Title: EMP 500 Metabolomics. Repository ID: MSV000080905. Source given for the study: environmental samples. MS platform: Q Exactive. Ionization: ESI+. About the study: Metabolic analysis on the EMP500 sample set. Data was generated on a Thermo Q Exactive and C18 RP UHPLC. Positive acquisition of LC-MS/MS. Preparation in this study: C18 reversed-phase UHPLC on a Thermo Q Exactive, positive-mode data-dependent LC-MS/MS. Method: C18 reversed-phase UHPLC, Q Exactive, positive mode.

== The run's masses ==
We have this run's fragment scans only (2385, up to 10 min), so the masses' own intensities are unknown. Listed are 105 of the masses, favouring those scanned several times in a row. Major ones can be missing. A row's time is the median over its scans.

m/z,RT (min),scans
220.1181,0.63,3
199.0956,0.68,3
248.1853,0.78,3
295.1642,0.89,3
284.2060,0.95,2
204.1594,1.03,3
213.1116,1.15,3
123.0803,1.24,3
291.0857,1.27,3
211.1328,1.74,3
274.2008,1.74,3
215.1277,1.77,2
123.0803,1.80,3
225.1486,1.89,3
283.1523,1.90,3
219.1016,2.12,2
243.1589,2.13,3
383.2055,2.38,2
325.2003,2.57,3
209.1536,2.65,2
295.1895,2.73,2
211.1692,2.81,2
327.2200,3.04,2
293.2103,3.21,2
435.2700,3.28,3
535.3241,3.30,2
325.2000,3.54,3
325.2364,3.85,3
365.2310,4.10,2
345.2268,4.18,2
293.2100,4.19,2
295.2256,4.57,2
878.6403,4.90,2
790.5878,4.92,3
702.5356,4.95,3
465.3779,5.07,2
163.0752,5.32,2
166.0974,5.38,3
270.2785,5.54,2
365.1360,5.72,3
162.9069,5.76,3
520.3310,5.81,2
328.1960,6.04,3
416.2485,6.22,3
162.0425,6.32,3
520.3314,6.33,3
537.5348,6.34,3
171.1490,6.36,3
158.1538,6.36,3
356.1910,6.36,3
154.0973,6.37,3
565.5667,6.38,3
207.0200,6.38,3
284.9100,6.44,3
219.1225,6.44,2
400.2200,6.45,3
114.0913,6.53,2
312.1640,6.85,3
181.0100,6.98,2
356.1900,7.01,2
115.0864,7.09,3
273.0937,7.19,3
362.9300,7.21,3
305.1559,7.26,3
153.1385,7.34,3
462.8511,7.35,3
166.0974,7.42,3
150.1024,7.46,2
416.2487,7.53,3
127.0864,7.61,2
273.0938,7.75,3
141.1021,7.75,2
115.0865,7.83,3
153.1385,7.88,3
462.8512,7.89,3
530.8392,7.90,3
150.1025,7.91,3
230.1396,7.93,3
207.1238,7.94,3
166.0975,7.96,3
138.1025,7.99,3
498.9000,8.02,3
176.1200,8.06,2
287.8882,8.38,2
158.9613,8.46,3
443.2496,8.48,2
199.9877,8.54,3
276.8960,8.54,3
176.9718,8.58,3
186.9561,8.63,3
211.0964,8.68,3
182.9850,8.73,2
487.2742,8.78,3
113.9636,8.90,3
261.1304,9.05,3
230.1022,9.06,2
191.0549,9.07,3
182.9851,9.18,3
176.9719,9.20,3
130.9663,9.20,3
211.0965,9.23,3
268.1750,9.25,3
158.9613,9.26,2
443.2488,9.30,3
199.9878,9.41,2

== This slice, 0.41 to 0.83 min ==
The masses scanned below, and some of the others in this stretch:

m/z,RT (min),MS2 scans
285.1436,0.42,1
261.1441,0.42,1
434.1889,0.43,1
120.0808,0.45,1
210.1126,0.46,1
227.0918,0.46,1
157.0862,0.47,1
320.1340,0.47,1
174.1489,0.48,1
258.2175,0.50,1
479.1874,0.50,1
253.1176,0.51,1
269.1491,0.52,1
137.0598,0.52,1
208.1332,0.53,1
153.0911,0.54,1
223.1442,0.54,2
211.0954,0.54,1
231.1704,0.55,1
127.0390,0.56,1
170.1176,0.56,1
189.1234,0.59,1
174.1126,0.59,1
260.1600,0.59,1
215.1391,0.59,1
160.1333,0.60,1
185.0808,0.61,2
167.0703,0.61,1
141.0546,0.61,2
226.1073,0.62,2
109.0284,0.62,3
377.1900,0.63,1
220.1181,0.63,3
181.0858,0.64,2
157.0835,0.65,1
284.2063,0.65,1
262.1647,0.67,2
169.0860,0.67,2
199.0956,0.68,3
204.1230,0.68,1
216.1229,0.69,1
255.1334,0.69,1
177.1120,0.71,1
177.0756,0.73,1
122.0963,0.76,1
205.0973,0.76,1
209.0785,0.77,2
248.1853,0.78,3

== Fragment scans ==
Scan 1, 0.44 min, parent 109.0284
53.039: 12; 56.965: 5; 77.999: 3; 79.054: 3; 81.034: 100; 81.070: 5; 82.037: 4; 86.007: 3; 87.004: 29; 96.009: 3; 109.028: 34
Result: Ion formula C6H5O2+; adduct and structure open. (p = 1.00).
Peak assignments: m/z 109.028 C6H5O2+ precursor; m/z 81.034 C5H5O+ (CO lost); m/z 53.039 C4H5+ (C2O2 lost)
Candidates, with the chance of each: 1,4-benzoquinone, O=C1C=CC(=O)C=C1 as [M+H]+, p=27%; 5-Hydroxymethyl-2-furancarboxaldehyde, O=Cc1ccc(CO)o1 as [M+H-H2O]+, p=10%; 1,2-Benzoquinone, O=C1C=CC=CC1=O as [M+H]+, p=6%; none of these, p=57%

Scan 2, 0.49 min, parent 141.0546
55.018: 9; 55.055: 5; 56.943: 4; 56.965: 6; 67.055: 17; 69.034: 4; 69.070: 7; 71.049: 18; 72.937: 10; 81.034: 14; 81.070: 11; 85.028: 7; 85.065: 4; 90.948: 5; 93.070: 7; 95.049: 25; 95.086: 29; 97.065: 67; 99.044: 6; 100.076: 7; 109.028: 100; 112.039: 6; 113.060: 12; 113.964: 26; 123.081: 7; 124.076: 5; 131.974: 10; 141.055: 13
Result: Likely formula C7H8O3 ([M+H]+, ion C7H9O3+). (p = 0.97).
Peak assignments: m/z 141.055 C7H9O3+ precursor; m/z 113.060 C6H9O2+ (CO lost); m/z 109.028 C6H5O2+ (CH4O lost); m/z 99.044 C5H7O2+ (C2H2O lost); m/z 97.065 C6H9O+ (CO2 lost); m/z 95.049 C6H7O+ (CH2O2 lost); m/z 85.028 C4H5O2+ (C3H4O lost); m/z 81.034 C5H5O+ (C2H4O2 lost); m/z 71.049 C4H7O+ (C3H2O2 lost); m/z 69.070 C5H9+ (C2O3 lost); m/z 69.034 C4H5O+ (C3H4O2 lost); m/z 67.055 C5H7+ (C2H2O3 lost); m/z 55.055 C4H7+ (C3H2O3 lost); m/z 55.018 C3H3O+ (C4H6O2 lost)
Candidates for C7H8O3 [M+H]+, with the chance of each: 2-Methoxyhydroquinone, COc1cc(O)ccc1O, p=14%; 3-Methoxycatechol, COc1cccc(O)c1O, p=5%; 4-methoxybenzene-1,3-diol, COc1ccc(O)cc1O, p=5%; 2-methoxyresorcinol, COc1c(O)cccc1O, p=4%; methyl (2E,4E)-6-oxohexa-2,4-dienoate, COC(=O)C=CC=CC=O, p=4%; none of these, p=68%

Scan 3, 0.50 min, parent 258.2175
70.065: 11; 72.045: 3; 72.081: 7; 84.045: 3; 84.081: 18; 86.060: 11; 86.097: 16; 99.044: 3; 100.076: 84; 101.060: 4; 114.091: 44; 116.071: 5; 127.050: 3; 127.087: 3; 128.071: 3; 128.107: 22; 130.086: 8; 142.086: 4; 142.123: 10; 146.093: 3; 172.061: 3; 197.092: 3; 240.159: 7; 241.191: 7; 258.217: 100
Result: Ion formula probably C13H28N3O2+. (p = 0.86).
Peak assignments: m/z 258.217 C13H28N3O2+ precursor; m/z 241.191 C13H25N2O2+ (NH3 lost); m/z 142.123 C8H16NO+; m/z 142.086 C7H12NO2+; m/z 130.086 C6H12NO2+; m/z 128.107 C7H14NO+; m/z 116.071 C5H10NO2+; m/z 114.091 C6H12NO+; m/z 101.060 C5H9O2+; m/z 100.076 C5H10NO+; m/z 86.097 C5H12N+; m/z 86.060 C4H8NO+; m/z 84.081 C5H10N+; m/z 72.081 C4H10N+; m/z 70.065 C4H8N+

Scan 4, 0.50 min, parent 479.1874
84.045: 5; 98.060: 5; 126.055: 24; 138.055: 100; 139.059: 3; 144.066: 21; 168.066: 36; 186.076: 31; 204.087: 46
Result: [M+H-H2O]+ of C19H32N2O13; probably (NAG)(NAM)-None, CC(=O)NC1C(OC2C(CO)OC(O)C(NC(C)=O)C2OC(C)C(=O)O)OC(CO)C(O)C1O or a near isomer. (p = 0.82). Class: Organooxygen compounds.
Peak assignments: m/z 204.087 C8H14NO5+; m/z 186.076 C8H12NO4+; m/z 168.066 C8H10NO3+; m/z 144.066 C6H10NO3+; m/z 138.055 C7H8NO2+; m/z 126.055 C6H8NO2+; m/z 98.060 C5H8NO+; m/z 84.045 C4H6NO+
Candidates, with the chance of each: (NAG)(NAM)-None, CC(=O)NC1C(OC2C(CO)OC(O)C(NC(C)=O)C2OC(C)C(=O)O)OC(CO)C(O)C1O as [M+H-H2O]+, p=48%; (NAG)(anNAM)-None, CC(=O)NC1C(OC2C3COC(O3)C(NC(C)=O)C2OC(C)C(=O)O)OC(CO)C(O)C1O as [M+H]+, p=7%; beta-MurNAc-(1->4)-GlcpNAc, CC(=O)NC1C(O)OC(CO)C(OC2OC(CO)C(O)C(OC(C)C(=O)O)C2NC(C)=O)C1O as [M+H-H2O]+, p=7%; CC(=O)NC1C(OC(=O)C(C)OC2C(O)C(CO)OC(O)C2NC(C)=O)OC(CO)C(O)C1O as [M+H-H2O]+, p=3%; none of these, p=35%

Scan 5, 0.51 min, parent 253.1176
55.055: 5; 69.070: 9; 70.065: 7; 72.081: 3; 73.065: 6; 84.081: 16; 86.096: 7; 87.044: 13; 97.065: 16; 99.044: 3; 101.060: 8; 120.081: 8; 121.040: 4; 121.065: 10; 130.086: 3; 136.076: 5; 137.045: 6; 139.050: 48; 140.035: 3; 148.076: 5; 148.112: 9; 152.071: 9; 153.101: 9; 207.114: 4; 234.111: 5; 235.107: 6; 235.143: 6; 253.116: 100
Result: Likely formula C12H16N2O4 ([M+H]+, ion C12H17N2O4+). (p = 0.93).
Peak assignments: m/z 253.116 C12H17N2O4+ precursor; m/z 235.107 C12H15N2O3+ (H2O lost); m/z 207.114 C11H15N2O2+ (CH2O2 lost); m/z 153.101 C8H13N2O+; m/z 152.071 C8H10NO2+; m/z 148.112 C10H14N+; m/z 148.076 C9H10NO+; m/z 140.035 C6H6NO3+; m/z 139.050 C6H7N2O2+; m/z 136.076 C8H10NO+; m/z 130.086 C6H12NO2+; m/z 121.065 C8H9O+; m/z 121.040 C6H5N2O+; m/z 120.081 C8H10N+; m/z 101.060 C5H9O2+; m/z 99.044 C5H7O2+; m/z 97.065 C6H9O+; m/z 87.044 C4H7O2+; m/z 86.096 C5H12N+; m/z 84.081 C5H10N+; m/z 73.065 C4H9O+; m/z 72.081 C4H10N+; m/z 70.065 C4H8N+; m/z 69.070 C5H9+; m/z 55.055 C4H7+

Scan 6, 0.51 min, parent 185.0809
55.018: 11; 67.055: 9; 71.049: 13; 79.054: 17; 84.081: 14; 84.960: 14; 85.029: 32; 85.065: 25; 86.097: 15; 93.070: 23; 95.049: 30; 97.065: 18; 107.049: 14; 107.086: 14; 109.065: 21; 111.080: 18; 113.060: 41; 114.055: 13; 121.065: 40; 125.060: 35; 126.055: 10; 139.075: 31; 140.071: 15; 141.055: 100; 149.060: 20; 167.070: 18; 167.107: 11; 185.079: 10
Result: Best formula C9H12O4 as [M+H]+; not identified further.
Peak assignments: m/z 185.079 C9H13O4+ precursor; m/z 167.070 C9H11O3+ (H2O lost); m/z 149.060 C9H9O2+ (2 H2O lost); m/z 141.055 C7H9O3+ (C2H4O lost); m/z 139.075 C8H11O2+ (CH2O2 lost); m/z 125.060 C7H9O2+ (C2H4O2 lost); m/z 121.065 C8H9O+ (CH2O2 + H2O lost); m/z 113.060 C6H9O2+ (C3H4O2 lost); m/z 111.080 C7H11O+ (C2H2O3 lost); m/z 109.065 C7H9O+ (C2H4O3 lost); m/z 107.086 C8H11+ (CH2O4 lost); m/z 107.049 C7H7O+ (C2H6O3 lost); m/z 97.065 C6H9O+ (C3H4O3 lost); m/z 95.049 C6H7O+ (C3H6O3 lost); m/z 93.070 C7H9+ (C2H4O4 lost); m/z 85.065 C5H9O+; m/z 85.029 C4H5O2+; m/z 79.054 C6H7+; m/z 71.049 C4H7O+; m/z 67.055 C5H7+; m/z 55.018 C3H3O+

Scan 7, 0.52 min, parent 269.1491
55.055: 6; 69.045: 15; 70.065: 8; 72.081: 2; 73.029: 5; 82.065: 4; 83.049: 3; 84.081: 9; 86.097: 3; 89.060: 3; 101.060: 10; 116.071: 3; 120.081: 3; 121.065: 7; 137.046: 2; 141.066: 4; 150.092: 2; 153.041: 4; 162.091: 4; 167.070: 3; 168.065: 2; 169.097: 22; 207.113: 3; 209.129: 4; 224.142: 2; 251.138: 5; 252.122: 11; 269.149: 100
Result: Likely formula C13H20N2O4 ([M+H]+, ion C13H21N2O4+). (p = 0.82).
Peak assignments: m/z 269.149 C13H21N2O4+ precursor; m/z 252.122 C13H18NO4+ (NH3 lost); m/z 251.138 C13H19N2O3+ (H2O lost); m/z 209.129 C11H17N2O2+ (C2H4O2 lost); m/z 207.113 C11H15N2O2+ (C2H6O2 lost); m/z 169.097 C8H13N2O2+; m/z 168.065 C8H10NO3+; m/z 167.070 C9H11O3+; m/z 162.091 C10H12NO+; m/z 153.041 C7H7NO3+•; m/z 150.092 C9H12NO+; m/z 141.066 C6H9N2O2+; m/z 121.065 C8H9O+; m/z 120.081 C8H10N+; m/z 116.071 C5H10NO2+; m/z 101.060 C5H9O2+; m/z 89.060 C4H9O2+; m/z 86.097 C5H12N+; m/z 84.081 C5H10N+; m/z 83.049 C5H7O+; m/z 82.065 C5H8N+; m/z 73.029 C3H5O2+; m/z 72.081 C4H10N+; m/z 70.065 C4H8N+; m/z 69.045 C3H5N2+; m/z 55.055 C4H7+

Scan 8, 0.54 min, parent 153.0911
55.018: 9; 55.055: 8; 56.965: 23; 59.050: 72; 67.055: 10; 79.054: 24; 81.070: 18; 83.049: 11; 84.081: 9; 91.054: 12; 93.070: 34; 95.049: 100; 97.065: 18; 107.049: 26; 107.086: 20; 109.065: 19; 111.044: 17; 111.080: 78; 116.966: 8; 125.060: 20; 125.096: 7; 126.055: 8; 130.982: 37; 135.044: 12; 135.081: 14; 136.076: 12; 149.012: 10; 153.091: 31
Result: Ion formula C9H13O2+; adduct and structure open. (p = 1.00).
Peak assignments: m/z 153.091 C9H13O2+ precursor; m/z 135.081 C9H11O+ (H2O lost); m/z 125.096 C8H13O+ (CO lost); m/z 125.060 C7H9O2+ (C2H4 lost); m/z 111.080 C7H11O+ (C2H2O lost); m/z 111.044 C6H7O2+ (C3H6 lost); m/z 109.065 C7H9O+ (C2H4O lost); m/z 107.086 C8H11+ (CH2O2 lost); m/z 107.049 C7H7O+ (C2H6O lost); m/z 97.065 C6H9O+ (C3H4O lost); m/z 95.049 C6H7O+ (C3H6O lost); m/z 93.070 C7H9+ (C2H4O2 lost); m/z 91.054 C7H7+ (C2H6O2 lost); m/z 83.049 C5H7O+ (C4H6O lost); m/z 81.070 C6H9+ (C3H4O2 lost); m/z 79.054 C6H7+ (C3H6O2 lost); m/z 67.055 C5H7+ (C4H6O2 lost); m/z 59.050 C3H7O+ (C6H6O lost); m/z 55.055 C4H7+ (C5H6O2 lost); m/z 55.018 C3H3O+ (C6H10O lost)

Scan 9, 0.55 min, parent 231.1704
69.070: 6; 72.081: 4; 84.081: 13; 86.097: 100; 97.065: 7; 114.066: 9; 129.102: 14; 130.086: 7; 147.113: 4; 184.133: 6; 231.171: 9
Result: Likely formula C11H22N2O3 ([M+H]+, ion C11H23N2O3+). (p = 0.97). Class: Carboxylic acids and derivatives.
Peak assignments: m/z 231.171 C11H23N2O3+ precursor; m/z 184.133 C10H18NO2+ (CH5NO lost); m/z 147.113 C6H15N2O2+ (C5H8O lost); m/z 130.086 C6H12NO2+; m/z 129.102 C6H13N2O+; m/z 97.065 C6H9O+; m/z 86.097 C5H12N+; m/z 84.081 C5H10N+; m/z 69.070 C5H9+

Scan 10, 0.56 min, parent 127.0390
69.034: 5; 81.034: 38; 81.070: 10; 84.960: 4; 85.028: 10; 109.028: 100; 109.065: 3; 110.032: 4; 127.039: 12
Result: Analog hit: 3,4-dihydroxyphenylglycol | OCC(O)c1ccc(O)c(O)c1 | [M+H-H2O]+ | delta -26.0157 | -C2H2. That gives C6H7O3+. The formula is firmer than the structure.
Peak assignments: m/z 127.039 C6H7O3+ precursor; m/z 109.028 C6H5O2+ (H2O lost); m/z 85.028 C4H5O2+ (C2H2O lost); m/z 81.034 C5H5O+ (CH2O2 lost); m/z 69.034 C4H5O+ (C2H2O2 lost)

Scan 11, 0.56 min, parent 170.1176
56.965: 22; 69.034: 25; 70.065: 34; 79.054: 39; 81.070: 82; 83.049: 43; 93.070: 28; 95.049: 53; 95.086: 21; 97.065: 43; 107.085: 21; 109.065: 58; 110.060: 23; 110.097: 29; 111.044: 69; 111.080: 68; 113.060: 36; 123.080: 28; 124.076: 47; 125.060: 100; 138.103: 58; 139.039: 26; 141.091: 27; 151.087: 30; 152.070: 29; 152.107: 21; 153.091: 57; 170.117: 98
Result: Ion formula C9H16NO2+; adduct and structure open. (p = 1.00).
Peak assignments: m/z 170.117 C9H16NO2+ precursor; m/z 153.091 C9H13O2+ (NH3 lost); m/z 152.107 C9H14NO+ (H2O lost); m/z 141.091 C8H13O2+ (CH3N lost); m/z 125.060 C7H9O2+ (C2H7N lost); m/z 124.076 C7H10NO+ (C2H6O lost); m/z 123.080 C8H11O+ (CH5NO lost); m/z 113.060 C6H9O2+ (C3H7N lost); m/z 111.080 C7H11O+ (C2H5NO lost); m/z 111.044 C6H7O2+ (C3H9N lost); m/z 110.097 C7H12N+ (C2H4O2 lost); m/z 110.060 C6H8NO+ (C3H8O lost); m/z 109.065 C7H9O+ (C2H7NO lost); m/z 107.085 C8H11+ (CH5NO2 lost); m/z 97.065 C6H9O+ (C3H7NO lost); m/z 95.086 C7H11+ (C2H5NO2 lost); m/z 95.049 C6H7O+ (C3H9NO lost); m/z 93.070 C7H9+ (C2H7NO2 lost); m/z 83.049 C5H7O+ (C4H9NO lost); m/z 81.070 C6H9+ (C3H7NO2 lost); m/z 79.054 C6H7+ (C3H9NO2 lost); m/z 70.065 C4H8N+; m/z 69.034 C4H5O+
Candidates for C9H12O2 [M+NH4]+, with the chance of each: CC1=CC(=O)CC(C)(C)C1=O, p=16%; none of these, p=84%

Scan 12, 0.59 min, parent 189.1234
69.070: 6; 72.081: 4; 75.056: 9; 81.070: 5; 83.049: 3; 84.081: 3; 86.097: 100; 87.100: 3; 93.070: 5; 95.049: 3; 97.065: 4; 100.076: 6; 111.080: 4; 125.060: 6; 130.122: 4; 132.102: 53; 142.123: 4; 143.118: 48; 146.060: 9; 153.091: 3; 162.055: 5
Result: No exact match. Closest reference: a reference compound, CCC(=O)NC(CC(C)C)C(=O)O ([M+H]+ 188.1281), shifted by +0.9952 (+N -CH). So [M+H]+ of C8H16N2O3. The scaffold is a hypothesis.
Peak assignments: m/z 143.118 C7H15N2O+ (CH2O2 lost); m/z 132.102 C6H14NO2+ (C2H3NO lost); m/z 125.060 C7H9O2+; m/z 111.080 C7H11O+ (CH6N2O2 lost); m/z 100.076 C5H10NO+ (C3H7NO2 lost); m/z 97.065 C6H9O+ (C2H8N2O2 lost); m/z 95.049 C6H7O+; m/z 93.070 C7H9+; m/z 86.097 C5H12N+; m/z 84.081 C5H10N+; m/z 83.049 C5H7O+; m/z 81.070 C6H9+

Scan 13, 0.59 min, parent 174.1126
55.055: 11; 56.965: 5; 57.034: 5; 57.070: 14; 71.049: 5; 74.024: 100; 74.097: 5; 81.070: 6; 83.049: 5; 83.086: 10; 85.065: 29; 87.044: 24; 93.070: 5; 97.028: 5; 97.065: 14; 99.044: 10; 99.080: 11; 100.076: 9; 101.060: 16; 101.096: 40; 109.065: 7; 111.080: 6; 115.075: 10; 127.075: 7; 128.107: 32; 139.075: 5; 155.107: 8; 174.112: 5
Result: Likely formula C8H15NO3 ([M+H]+, ion C8H16NO3+). (p = 0.98).
Peak assignments: m/z 174.112 C8H16NO3+ precursor; m/z 139.075 C8H11O2+ (H2O + NH3 lost); m/z 128.107 C7H14NO+ (CH2O2 lost); m/z 127.075 C7H11O2+ (CH5NO lost); m/z 115.075 C6H11O2+ (C2H5NO lost); m/z 111.080 C7H11O+ (CH5NO2 lost); m/z 109.065 C7H9O+; m/z 101.096 C6H13O+ (C2H3NO2 lost); m/z 101.060 C5H9O2+ (C3H7NO lost); m/z 100.076 C5H10NO+ (C3H6O2 lost); m/z 99.080 C6H11O+ (C2H5NO2 lost); m/z 99.044 C5H7O2+ (C3H9NO lost); m/z 97.065 C6H9O+ (C2H7NO2 lost); m/z 97.028 C5H5O2+; m/z 93.070 C7H9+; m/z 87.044 C4H7O2+ (C4H9NO lost); m/z 85.065 C5H9O+ (C3H7NO2 lost); m/z 83.086 C6H11+ (C2H5NO3 lost); m/z 83.049 C5H7O+ (C3H9NO2 lost); m/z 81.070 C6H9+ (C2H7NO3 lost); m/z 74.097 C4H12N+; m/z 74.024 C2H4NO2+; m/z 71.049 C4H7O+; m/z 57.070 C4H9+; m/z 57.034 C3H5O+; m/z 55.055 C4H7+
Candidates for C8H15NO3 [M+H]+, with the chance of each: 2-amino-4-oxooctanoic acid, CCCCC(=O)CC(N)C(=O)O, p=12%; CC(C)CC(=O)CC(N)C(=O)O (in silico), p=4%; none of these, p=84%

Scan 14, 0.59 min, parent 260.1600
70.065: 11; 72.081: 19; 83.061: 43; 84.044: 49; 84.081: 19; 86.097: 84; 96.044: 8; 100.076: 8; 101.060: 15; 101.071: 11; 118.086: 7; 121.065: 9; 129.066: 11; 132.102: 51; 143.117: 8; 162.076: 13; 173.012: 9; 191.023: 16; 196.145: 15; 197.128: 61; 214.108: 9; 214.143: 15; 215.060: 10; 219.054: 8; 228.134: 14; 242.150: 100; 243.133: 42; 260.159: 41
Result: Likely formula C11H21N3O4 ([M+H]+, ion C11H22N3O4+). (p = 0.97). Class: Carboxylic acids and derivatives.
Peak assignments: m/z 260.159 C11H22N3O4+ precursor; m/z 243.133 C11H19N2O4+ (NH3 lost); m/z 242.150 C11H20N3O3+ (H2O lost); m/z 228.134 C10H18N3O3+ (CH4O lost); m/z 214.108 C10H16NO4+ (CH6N2 lost); m/z 197.128 C10H17N2O2+ (CH5NO2 lost); m/z 196.145 C10H18N3O+ (CH2O2 + H2O lost); m/z 162.076 C6H12NO4+ (C5H10N2 lost); m/z 143.117 C7H15N2O+; m/z 132.102 C6H14NO2+; m/z 129.066 C5H9N2O2+; m/z 121.065 C8H9O+; m/z 118.086 C5H12NO2+; m/z 101.071 C4H9N2O+; m/z 101.060 C5H9O2+; m/z 100.076 C5H10NO+; m/z 96.044 C5H6NO+; m/z 86.097 C5H12N+; m/z 84.081 C5H10N+; m/z 84.044 C4H6NO+; m/z 83.061 C4H7N2+; m/z 72.081 C4H10N+; m/z 70.065 C4H8N+

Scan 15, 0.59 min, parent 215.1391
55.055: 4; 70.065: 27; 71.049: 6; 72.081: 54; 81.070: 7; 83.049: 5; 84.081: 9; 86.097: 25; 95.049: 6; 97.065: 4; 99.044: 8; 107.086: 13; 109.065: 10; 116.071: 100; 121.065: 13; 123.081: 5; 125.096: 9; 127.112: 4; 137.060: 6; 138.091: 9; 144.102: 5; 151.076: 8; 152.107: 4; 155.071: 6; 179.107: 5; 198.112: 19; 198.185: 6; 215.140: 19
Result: Ion formula C10H19N2O3+; adduct and structure open. (p = 1.00). Class: Carboxylic acids and derivatives.
Peak assignments: m/z 215.140 C10H19N2O3+ precursor; m/z 198.112 C10H16NO3+ (NH3 lost); m/z 155.071 C8H11O3+ (C2H8N2 lost); m/z 152.107 C9H14NO+ (CH5NO2 lost); m/z 151.076 C9H11O2+; m/z 144.102 C7H14NO2+ (C3H5NO lost); m/z 138.091 C8H12NO+ (C2H7NO2 lost); m/z 137.060 C8H9O2+; m/z 125.096 C8H13O+ (C2H6N2O2 lost); m/z 123.081 C8H11O+ (C2H8N2O2 lost); m/z 121.065 C8H9O+; m/z 116.071 C5H10NO2+ (C5H9NO lost); m/z 109.065 C7H9O+; m/z 107.086 C8H11+; m/z 99.044 C5H7O2+; m/z 97.065 C6H9O+; m/z 95.049 C6H7O+; m/z 86.097 C5H12N+; m/z 84.081 C5H10N+; m/z 83.049 C5H7O+; m/z 81.070 C6H9+; m/z 72.081 C4H10N+; m/z 71.049 C4H7O+; m/z 70.065 C4H8N+; m/z 55.055 C4H7+

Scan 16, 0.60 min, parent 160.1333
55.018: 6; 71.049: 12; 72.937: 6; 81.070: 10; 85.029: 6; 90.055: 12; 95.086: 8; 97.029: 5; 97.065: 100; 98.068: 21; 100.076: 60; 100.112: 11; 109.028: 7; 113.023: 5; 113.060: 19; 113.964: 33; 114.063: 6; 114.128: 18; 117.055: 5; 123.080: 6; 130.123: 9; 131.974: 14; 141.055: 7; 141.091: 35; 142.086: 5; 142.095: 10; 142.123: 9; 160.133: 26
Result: Ion formula C8H18NO2+; adduct and structure open. (p = 1.00).
Peak assignments: m/z 160.133 C8H18NO2+ precursor; m/z 142.123 C8H16NO+ (H2O lost); m/z 130.123 C7H16NO+ (CH2O lost); m/z 114.128 C7H16N+ (CH2O2 lost); m/z 100.112 C6H14N+ (C2H4O2 lost); m/z 100.076 C5H10NO+ (C3H8O lost); m/z 97.065 C6H9O+; m/z 95.086 C7H11+; m/z 90.055 C3H8NO2+ (C5H10 lost); m/z 85.029 C4H5O2+; m/z 81.070 C6H9+; m/z 71.049 C4H7O+ (C4H11NO lost); m/z 55.018 C3H3O+

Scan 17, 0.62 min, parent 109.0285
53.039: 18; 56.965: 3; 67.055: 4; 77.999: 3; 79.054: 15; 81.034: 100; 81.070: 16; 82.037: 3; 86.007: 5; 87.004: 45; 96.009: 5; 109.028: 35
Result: Ion formula C6H5O2+; adduct and structure open. (p = 1.00).
Peak assignments: m/z 109.028 C6H5O2+ precursor; m/z 81.034 C5H5O+ (CO lost); m/z 53.039 C4H5+ (C2O2 lost)
Candidates, with the chance of each: 1,4-benzoquinone, O=C1C=CC(=O)C=C1 as [M+H]+, p=27%; 5-Hydroxymethyl-2-furancarboxaldehyde, O=Cc1ccc(CO)o1 as [M+H-H2O]+, p=10%; 1,2-Benzoquinone, O=C1C=CC=CC1=O as [M+H]+, p=6%; none of these, p=57%

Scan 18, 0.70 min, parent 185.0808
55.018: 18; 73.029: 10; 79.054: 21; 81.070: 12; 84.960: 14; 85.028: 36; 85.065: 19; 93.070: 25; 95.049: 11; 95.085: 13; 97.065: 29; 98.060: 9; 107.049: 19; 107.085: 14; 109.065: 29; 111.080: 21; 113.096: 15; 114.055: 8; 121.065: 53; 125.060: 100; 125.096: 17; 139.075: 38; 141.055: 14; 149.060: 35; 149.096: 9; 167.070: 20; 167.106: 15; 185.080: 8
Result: Ion formula C9H13O4+; adduct and structure open. Possibly formed in the source. (p = 1.00).
Peak assignments: m/z 185.080 C9H13O4+ precursor; m/z 167.070 C9H11O3+ (H2O lost); m/z 149.060 C9H9O2+ (2 H2O lost); m/z 141.055 C7H9O3+ (C2H4O lost); m/z 139.075 C8H11O2+ (CH2O2 lost); m/z 125.060 C7H9O2+ (C2H4O2 lost); m/z 121.065 C8H9O+ (CH2O2 + H2O lost); m/z 113.096 C7H13O+ (C2O3 lost); m/z 111.080 C7H11O+ (C2H2O3 lost); m/z 109.065 C7H9O+ (C2H4O3 lost); m/z 107.085 C8H11+ (CH2O4 lost); m/z 107.049 C7H7O+ (C2H6O3 lost); m/z 97.065 C6H9O+ (C3H4O3 lost); m/z 95.085 C7H11+ (C2H2O4 lost); m/z 95.049 C6H7O+ (C3H6O3 lost); m/z 93.070 C7H9+ (C2H4O4 lost); m/z 85.065 C5H9O+; m/z 85.028 C4H5O2+; m/z 81.070 C6H9+; m/z 79.054 C6H7+; m/z 73.029 C3H5O2+; m/z 55.018 C3H3O+

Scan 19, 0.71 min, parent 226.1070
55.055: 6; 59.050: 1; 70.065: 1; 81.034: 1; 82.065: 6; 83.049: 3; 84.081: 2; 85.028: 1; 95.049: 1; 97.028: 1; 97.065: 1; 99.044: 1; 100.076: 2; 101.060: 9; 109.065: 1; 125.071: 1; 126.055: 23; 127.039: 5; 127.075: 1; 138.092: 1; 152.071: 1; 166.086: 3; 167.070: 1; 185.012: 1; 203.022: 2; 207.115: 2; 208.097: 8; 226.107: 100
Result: Likely formula C11H15NO4 ([M+H]+, ion C11H16NO4+). (p = 0.90).
Peak assignments: m/z 226.107 C11H16NO4+ precursor; m/z 208.097 C11H14NO3+ (H2O lost); m/z 167.070 C9H11O3+ (C2H5NO lost); m/z 166.086 C9H12NO2+ (C2H4O2 lost); m/z 152.071 C8H10NO2+ (C3H6O2 lost); m/z 138.092 C8H12NO+ (C3H4O3 lost); m/z 127.075 C7H11O2+ (C4H5NO2 lost); m/z 127.039 C6H7O3+ (C5H9NO lost); m/z 126.055 C6H8NO2+; m/z 109.065 C7H9O+; m/z 101.060 C5H9O2+; m/z 100.076 C5H10NO+; m/z 99.044 C5H7O2+; m/z 97.065 C6H9O+; m/z 97.028 C5H5O2+; m/z 95.049 C6H7O+; m/z 85.028 C4H5O2+; m/z 84.081 C5H10N+; m/z 83.049 C5H7O+; m/z 82.065 C5H8N+; m/z 81.034 C5H5O+; m/z 70.065 C4H8N+; m/z 59.050 C3H7O+; m/z 55.055 C4H7+
Candidates for C11H15NO4 [M+H]+, with the chance of each: 5-(3-hydroxy-2-methyl-4-oxo-1-pyridinyl)pentanoic acid, Cc1c(O)c(=O)ccn1CCCCC(=O)O, p=17%; Cc1cc(O)cc(=O)n1CCCCC(=O)O (in silico), p=6%; none of these, p=77%

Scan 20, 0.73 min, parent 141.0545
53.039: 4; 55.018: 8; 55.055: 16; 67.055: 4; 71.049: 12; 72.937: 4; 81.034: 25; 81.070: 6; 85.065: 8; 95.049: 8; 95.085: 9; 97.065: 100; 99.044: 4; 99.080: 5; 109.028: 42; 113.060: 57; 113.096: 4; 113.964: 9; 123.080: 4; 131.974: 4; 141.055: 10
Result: Ion formula C7H9O3+; adduct and structure open. Possibly formed in the source. (p = 1.00).
Peak assignments: m/z 141.055 C7H9O3+ precursor; m/z 113.060 C6H9O2+ (CO lost); m/z 109.028 C6H5O2+ (CH4O lost); m/z 97.065 C6H9O+ (CO2 lost); m/z 95.049 C6H7O+ (CH2O2 lost); m/z 85.065 C5H9O+ (C2O2 lost); m/z 81.034 C5H5O+ (C2H4O2 lost); m/z 71.049 C4H7O+ (C3H2O2 lost); m/z 67.055 C5H7+ (C2H2O3 lost); m/z 55.055 C4H7+ (C3H2O3 lost); m/z 55.018 C3H3O+ (C4H6O2 lost)

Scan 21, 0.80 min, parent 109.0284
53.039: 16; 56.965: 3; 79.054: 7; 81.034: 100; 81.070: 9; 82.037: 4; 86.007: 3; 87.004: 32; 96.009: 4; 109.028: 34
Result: Ion formula C6H5O2+; adduct and structure open. (p = 1.00).
Peak assignments: m/z 109.028 C6H5O2+ precursor; m/z 81.034 C5H5O+ (CO lost); m/z 53.039 C4H5+ (C2O2 lost)
Candidates, with the chance of each: 1,4-benzoquinone, O=C1C=CC(=O)C=C1 as [M+H]+, p=27%; 5-Hydroxymethyl-2-furancarboxaldehyde, O=Cc1ccc(CO)o1 as [M+H-H2O]+, p=10%; 1,2-Benzoquinone, O=C1C=CC=CC1=O as [M+H]+, p=6%; none of these, p=57%

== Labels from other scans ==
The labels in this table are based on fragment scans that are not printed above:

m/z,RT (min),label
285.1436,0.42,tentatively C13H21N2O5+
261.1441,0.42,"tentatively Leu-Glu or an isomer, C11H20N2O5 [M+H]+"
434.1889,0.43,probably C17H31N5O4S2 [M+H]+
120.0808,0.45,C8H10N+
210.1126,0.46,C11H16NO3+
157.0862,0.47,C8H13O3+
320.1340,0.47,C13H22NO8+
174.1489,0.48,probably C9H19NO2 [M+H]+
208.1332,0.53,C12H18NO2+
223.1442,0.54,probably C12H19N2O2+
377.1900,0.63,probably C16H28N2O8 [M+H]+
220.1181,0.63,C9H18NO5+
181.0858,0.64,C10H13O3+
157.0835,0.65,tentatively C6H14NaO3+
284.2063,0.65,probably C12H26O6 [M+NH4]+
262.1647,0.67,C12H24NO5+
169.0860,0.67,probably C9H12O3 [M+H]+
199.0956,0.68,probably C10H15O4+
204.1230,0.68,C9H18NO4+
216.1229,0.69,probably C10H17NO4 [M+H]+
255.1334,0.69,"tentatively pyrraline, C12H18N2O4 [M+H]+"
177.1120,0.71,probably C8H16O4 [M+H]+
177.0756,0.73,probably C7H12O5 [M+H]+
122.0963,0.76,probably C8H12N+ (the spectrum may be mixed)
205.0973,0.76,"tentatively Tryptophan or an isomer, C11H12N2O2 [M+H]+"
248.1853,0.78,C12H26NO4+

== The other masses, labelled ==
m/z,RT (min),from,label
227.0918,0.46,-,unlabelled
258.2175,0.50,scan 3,tentatively C13H28N3O2+
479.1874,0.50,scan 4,"likely (NAG)(NAM)-None or an isomer, C19H32N2O13 [M+H-H2O]+"
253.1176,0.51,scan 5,probably C12H16N2O4 [M+H]+
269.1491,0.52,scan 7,probably C13H20N2O4 [M+H]+
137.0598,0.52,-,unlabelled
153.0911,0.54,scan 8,C9H13O2+
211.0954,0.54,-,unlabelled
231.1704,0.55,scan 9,probably C11H22N2O3 [M+H]+
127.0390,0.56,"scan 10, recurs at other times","C6H7O3+ (perhaps background, or a peak's tail)"
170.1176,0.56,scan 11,C9H16NO2+
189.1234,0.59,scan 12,probably C8H16N2O3 [M+H]+
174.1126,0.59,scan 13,probably C8H15NO3 [M+H]+
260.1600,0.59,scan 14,probably C11H21N3O4 [M+H]+
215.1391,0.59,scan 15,C10H19N2O3+
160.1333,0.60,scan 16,C8H18NO2+
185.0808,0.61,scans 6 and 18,probably C9H12O4 [M+H]+
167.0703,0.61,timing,probably [M+H-H2O]+ of the molecule that gives 185.0808 (C9H12O4)
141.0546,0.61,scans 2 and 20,probably C7H8O3 [M+H]+
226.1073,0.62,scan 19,probably C11H15NO4 [M+H]+
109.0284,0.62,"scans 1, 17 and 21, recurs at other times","C6H5O2+ (perhaps background, or a peak's tail)"
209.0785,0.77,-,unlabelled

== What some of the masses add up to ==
- At 0.61 min, 2 masses probably come from one molecule, C9H12O4: 185.0808 [M+H]+ and 167.0703 [M+H-H2O]+.